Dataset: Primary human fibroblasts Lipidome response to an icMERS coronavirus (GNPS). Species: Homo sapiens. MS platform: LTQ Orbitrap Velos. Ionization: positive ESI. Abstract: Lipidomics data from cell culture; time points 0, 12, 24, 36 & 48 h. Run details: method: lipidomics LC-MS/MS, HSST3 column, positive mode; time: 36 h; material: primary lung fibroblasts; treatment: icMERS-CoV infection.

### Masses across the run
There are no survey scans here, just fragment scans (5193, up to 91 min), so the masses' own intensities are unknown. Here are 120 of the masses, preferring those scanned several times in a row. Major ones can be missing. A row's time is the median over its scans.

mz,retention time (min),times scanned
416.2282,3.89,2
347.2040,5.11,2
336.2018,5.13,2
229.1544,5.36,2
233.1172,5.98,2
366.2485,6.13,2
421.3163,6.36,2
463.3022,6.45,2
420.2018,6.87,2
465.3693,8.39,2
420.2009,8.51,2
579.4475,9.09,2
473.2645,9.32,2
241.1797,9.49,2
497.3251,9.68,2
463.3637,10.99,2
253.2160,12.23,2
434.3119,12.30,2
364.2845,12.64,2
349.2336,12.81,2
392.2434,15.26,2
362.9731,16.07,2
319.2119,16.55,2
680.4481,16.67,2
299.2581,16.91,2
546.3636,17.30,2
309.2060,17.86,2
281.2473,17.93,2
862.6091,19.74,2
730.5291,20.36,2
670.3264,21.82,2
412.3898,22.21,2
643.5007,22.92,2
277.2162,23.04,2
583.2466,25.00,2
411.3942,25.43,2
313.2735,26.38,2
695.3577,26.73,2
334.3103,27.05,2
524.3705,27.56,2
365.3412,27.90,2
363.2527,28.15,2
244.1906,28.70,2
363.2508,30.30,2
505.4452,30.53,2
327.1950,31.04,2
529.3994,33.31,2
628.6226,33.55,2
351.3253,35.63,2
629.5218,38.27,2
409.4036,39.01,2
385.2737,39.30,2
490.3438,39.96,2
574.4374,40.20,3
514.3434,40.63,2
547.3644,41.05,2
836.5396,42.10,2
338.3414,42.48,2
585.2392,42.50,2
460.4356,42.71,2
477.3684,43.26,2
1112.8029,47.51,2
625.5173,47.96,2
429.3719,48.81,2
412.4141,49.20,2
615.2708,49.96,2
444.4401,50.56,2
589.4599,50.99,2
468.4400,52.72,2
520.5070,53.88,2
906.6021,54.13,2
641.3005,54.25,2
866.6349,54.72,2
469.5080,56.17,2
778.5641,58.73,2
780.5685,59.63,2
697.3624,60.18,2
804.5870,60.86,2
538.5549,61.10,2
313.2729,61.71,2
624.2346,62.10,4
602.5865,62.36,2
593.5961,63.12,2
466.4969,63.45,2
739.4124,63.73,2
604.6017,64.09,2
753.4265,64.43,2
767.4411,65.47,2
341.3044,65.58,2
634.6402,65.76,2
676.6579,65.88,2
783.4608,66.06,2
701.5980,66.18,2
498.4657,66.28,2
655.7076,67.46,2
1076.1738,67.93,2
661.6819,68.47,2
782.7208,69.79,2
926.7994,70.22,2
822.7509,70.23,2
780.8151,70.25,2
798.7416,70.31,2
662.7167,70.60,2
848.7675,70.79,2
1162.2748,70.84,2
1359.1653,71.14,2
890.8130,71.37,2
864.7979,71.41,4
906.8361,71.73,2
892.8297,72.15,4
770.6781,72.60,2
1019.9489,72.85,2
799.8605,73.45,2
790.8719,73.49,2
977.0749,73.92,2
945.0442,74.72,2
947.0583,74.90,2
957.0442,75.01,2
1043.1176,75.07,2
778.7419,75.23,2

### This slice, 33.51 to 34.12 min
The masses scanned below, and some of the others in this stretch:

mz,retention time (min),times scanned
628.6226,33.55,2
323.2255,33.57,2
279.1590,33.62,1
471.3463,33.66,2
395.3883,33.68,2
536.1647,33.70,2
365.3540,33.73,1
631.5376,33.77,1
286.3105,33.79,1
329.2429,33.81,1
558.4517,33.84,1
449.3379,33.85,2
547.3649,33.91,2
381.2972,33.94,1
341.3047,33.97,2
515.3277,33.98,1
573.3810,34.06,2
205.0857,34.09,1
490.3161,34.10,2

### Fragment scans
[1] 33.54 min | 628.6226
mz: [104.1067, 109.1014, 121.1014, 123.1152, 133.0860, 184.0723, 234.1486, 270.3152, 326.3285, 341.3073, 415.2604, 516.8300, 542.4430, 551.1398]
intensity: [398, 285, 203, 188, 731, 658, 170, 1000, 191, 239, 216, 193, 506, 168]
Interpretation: Fragments with one fitting formula: 121.1014 C9H13+, 109.1014 C8H13+, 104.1067 C5H14NO+. Often a marker: 104.1067 (choline); isomers are possible.

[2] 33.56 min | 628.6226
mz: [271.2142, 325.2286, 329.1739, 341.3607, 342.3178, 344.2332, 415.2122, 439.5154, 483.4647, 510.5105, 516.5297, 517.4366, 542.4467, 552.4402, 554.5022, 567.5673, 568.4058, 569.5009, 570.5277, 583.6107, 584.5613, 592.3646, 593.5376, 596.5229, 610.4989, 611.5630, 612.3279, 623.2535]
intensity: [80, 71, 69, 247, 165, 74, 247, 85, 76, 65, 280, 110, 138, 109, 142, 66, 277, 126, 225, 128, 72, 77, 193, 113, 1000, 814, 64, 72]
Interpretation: Best ion formula, uncertain: C39H82NO4+. This scan alone may not settle the call. Some main peaks are unassigned, so the spectrum may be mixed.

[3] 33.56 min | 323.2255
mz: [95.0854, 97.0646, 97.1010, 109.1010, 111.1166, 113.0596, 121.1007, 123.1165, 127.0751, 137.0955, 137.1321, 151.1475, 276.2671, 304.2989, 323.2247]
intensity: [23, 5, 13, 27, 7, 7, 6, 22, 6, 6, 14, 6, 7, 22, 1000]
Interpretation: Fragments with one fitting formula: 151.1475 C11H19+, 137.1321 C10H17+, 123.1165 C9H15+, 121.1007 C9H13+, 111.1166 C8H15+, 109.1010 C8H13+, 97.1010 C7H13+, 95.0854 C7H11+.

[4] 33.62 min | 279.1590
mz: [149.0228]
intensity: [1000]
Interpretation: Tentatively Dibutyl phthalate, CCCCOC(=O)c1ccccc1C(=O)OCCCC or a related isomer (C16H22O4, [M+H]+). Estimated probability 0.52. Class: Benzene and substituted derivatives.
Peak assignments:
149.0228 C8H5O3+

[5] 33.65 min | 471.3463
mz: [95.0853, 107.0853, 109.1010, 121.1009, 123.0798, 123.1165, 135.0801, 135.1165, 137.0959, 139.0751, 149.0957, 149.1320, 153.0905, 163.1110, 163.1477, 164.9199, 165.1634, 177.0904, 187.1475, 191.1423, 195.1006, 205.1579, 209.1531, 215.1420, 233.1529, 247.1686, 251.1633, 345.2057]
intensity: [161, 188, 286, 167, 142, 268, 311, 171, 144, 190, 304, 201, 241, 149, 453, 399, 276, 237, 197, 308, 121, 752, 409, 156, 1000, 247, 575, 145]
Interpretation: Likely formula C30H46O4 ([M+H]+, ion C30H47O4+). Estimated probability 0.80.
Peak assignments:
345.2057 C21H29O4+
251.1633 C15H23O3+
247.1686 C16H23O2+
233.1529 C15H21O2+
215.1420 C15H19O+
209.1531 C13H21O2+
205.1579 C14H21O+
195.1006 C11H15O3+
191.1423 C13H19O+
187.1475 C14H19+
177.0904 C11H13O2+
165.1634 C12H21+
163.1477 C12H19+
163.1110 C11H15O+
153.0905 C9H13O2+
149.1320 C11H17+
149.0957 C10H13O+
139.0751 C8H11O2+
137.0959 C9H13O+
135.1165 C10H15+
135.0801 C9H11O+
123.1165 C9H15+
123.0798 C8H11O+
121.1009 C9H13+
109.1010 C8H13+
107.0853 C8H11+
95.0853 C7H11+

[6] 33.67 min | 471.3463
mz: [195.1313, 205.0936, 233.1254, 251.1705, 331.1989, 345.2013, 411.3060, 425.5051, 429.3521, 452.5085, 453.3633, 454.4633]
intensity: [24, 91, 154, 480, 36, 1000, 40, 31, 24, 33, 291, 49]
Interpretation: Best ion formula, uncertain: C30H47O4+. This scan alone may not settle the call. Some main peaks are unassigned, so the spectrum may be mixed.

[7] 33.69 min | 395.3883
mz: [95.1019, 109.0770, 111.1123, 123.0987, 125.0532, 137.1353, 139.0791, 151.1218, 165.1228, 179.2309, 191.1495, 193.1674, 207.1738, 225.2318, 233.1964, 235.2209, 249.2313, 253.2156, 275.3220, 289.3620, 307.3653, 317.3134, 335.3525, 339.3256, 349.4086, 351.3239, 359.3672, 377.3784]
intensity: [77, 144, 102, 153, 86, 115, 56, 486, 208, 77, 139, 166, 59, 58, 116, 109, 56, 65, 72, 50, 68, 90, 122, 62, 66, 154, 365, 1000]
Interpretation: Tentatively the lipid FA 26:1 (C26H50O2, [M+H]+).

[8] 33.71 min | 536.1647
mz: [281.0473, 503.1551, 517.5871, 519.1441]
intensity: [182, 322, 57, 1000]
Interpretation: Likely siloxane background ion. This scan alone may not settle the call. Estimated probability 0.93.

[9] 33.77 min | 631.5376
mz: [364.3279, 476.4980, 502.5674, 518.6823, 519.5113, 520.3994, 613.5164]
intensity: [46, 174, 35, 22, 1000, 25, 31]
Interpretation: Likely inorganic or metal-containing ion. This scan alone may not settle the call. Estimated probability 0.78.

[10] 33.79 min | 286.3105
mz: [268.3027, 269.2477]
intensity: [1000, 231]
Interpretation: Best ion formula, uncertain: C18H40NO+. This scan alone may not settle the call.

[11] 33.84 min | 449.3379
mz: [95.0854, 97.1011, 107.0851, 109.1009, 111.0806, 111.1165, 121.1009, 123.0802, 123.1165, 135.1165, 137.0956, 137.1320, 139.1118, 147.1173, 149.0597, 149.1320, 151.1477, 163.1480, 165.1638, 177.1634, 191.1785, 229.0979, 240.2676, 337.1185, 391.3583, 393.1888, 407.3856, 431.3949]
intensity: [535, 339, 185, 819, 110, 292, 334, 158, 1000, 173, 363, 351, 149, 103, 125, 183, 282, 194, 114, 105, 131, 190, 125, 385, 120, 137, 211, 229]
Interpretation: Formula candidates: C26H45N2O4+, score 0.12. Fragments with one fitting formula: 165.1638 C12H21+, 163.1480 C12H19+, 151.1477 C11H19+, 149.1320 C11H17+, 147.1173 C11H15+, 137.1320 C10H17+, 135.1165 C10H15+, 123.1165 C9H15+, 121.1009 C9H13+, 111.1165 C8H15+, 109.1009 C8H13+, 107.0851 C8H11+, 97.1011 C7H13+, 95.0854 C7H11+.

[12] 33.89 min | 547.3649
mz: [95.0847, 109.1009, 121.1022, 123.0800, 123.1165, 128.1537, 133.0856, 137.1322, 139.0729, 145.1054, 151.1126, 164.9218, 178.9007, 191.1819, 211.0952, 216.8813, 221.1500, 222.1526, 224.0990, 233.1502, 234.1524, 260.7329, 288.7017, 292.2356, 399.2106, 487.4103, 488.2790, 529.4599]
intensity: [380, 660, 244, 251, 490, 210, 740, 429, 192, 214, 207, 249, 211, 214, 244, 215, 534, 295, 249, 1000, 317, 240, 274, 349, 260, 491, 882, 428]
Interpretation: Fragments with one fitting formula: 151.1126 C10H15O+, 137.1322 C10H17+, 123.1165 C9H15+, 109.1009 C8H13+.

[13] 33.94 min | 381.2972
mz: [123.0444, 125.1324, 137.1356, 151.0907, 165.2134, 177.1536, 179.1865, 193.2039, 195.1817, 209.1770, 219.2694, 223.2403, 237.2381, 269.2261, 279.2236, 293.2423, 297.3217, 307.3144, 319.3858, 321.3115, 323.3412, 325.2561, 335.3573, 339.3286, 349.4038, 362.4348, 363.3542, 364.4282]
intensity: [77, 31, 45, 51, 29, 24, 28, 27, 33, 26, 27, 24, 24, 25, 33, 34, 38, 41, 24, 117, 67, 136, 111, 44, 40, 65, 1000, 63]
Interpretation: Best ion formula, uncertain: C21H42NaO4+. This scan alone may not settle the call.

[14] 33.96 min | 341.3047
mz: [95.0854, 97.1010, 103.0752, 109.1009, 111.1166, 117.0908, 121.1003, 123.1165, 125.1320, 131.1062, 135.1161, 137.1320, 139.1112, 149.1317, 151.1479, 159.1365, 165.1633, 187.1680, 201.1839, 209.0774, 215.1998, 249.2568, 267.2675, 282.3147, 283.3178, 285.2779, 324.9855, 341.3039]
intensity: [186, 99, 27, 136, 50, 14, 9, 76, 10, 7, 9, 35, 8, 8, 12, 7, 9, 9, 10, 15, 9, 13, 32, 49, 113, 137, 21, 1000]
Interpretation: Likely the lipid MG 18:0 (C21H42O4, [M+H-H2O]+). Estimated probability 0.81.
Peak assignments:
341.3039 C21H41O3+ (precursor)
285.2779 C18H37O2+
267.2675 C18H35O+
249.2568 C18H33+
215.1998 C13H27O2+
201.1839 C12H25O2+
187.1680 C11H23O2+
165.1633 C12H21+
151.1479 C11H19+
149.1317 C11H17+
139.1112 C9H15O+
137.1320 C10H17+
135.1161 C10H15+
125.1320 C9H17+
123.1165 C9H15+
121.1003 C9H13+
117.0908 C6H13O2+
111.1166 C8H15+
109.1009 C8H13+
103.0752 C5H11O2+
97.1010 C7H13+
95.0854 C7H11+

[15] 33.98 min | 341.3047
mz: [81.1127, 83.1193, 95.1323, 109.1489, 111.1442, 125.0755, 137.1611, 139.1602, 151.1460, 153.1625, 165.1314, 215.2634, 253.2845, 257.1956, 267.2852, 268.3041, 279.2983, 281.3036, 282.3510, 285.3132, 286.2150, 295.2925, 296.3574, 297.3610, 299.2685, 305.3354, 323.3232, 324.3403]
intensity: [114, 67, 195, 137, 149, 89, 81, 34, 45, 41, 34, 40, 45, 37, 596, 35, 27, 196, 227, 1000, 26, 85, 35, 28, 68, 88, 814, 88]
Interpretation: Best ion formula, uncertain: C21H41O3+.

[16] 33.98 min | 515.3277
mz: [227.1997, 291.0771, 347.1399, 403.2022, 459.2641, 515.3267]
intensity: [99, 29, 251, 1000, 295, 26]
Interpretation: Likely formula C31H47O4P ([M+H]+, ion C31H48O4P+). Estimated probability 0.85.
Peak assignments:
515.3267 C31H48O4P+ (precursor)
459.2641 C27H40O4P+
403.2022 C23H32O4P+
347.1399 C19H24O4P+

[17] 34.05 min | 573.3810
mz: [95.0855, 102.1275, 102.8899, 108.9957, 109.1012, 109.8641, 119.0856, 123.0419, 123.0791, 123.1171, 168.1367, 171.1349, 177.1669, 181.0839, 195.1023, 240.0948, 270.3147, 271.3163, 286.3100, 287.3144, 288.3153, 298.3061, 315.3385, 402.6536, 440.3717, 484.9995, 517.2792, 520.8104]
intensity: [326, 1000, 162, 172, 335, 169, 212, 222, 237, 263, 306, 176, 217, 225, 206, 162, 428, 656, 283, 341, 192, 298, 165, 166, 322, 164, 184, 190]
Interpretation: Fragments with one fitting formula: 123.1171 C9H15+, 119.0856 C9H11+, 109.1012 C8H13+, 102.1275 C6H16N+, 95.0855 C7H11+.

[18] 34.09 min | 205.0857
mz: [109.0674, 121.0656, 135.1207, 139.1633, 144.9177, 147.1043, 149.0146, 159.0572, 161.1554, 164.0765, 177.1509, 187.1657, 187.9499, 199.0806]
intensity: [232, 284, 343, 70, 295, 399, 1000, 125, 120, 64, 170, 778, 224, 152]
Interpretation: Ion formula C12H13O3+; adduct and structure open. This scan alone may not settle the call. Some main peaks are unassigned, so the spectrum may be mixed.

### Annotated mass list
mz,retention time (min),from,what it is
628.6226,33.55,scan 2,tentatively C39H82NO4+ (the spectrum may be mixed)
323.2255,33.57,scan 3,unlabelled
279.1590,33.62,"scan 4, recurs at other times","tentatively Dibutyl phthalate or an isomer, C16H22O4 [M+H]+, usually a lab contaminant (perhaps background, or a peak's tail)"
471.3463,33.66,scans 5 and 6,probably C30H46O4 [M+H]+
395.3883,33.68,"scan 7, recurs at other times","tentatively FA 26:1, C26H50O2 [M+H]+ (perhaps background, or a peak's tail)"
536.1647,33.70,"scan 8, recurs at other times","probably a siloxane background ion (perhaps background, or a peak's tail)"
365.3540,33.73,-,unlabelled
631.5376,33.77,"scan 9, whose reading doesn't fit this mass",unlabelled
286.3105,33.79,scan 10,tentatively C18H40NO+
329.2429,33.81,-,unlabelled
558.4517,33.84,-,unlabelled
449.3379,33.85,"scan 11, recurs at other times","unlabelled (perhaps background, or a peak's tail)"
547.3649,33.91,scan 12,unlabelled
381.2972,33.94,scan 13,tentatively C21H42NaO4+
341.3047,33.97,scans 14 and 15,"likely MG 18:0, C21H42O4 [M+H-H2O]+"
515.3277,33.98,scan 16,probably C31H47O4P [M+H]+
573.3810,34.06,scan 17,unlabelled
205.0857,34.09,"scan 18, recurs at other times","probably C12H13O3+ (the spectrum may be mixed) (perhaps background, or a peak's tail)"
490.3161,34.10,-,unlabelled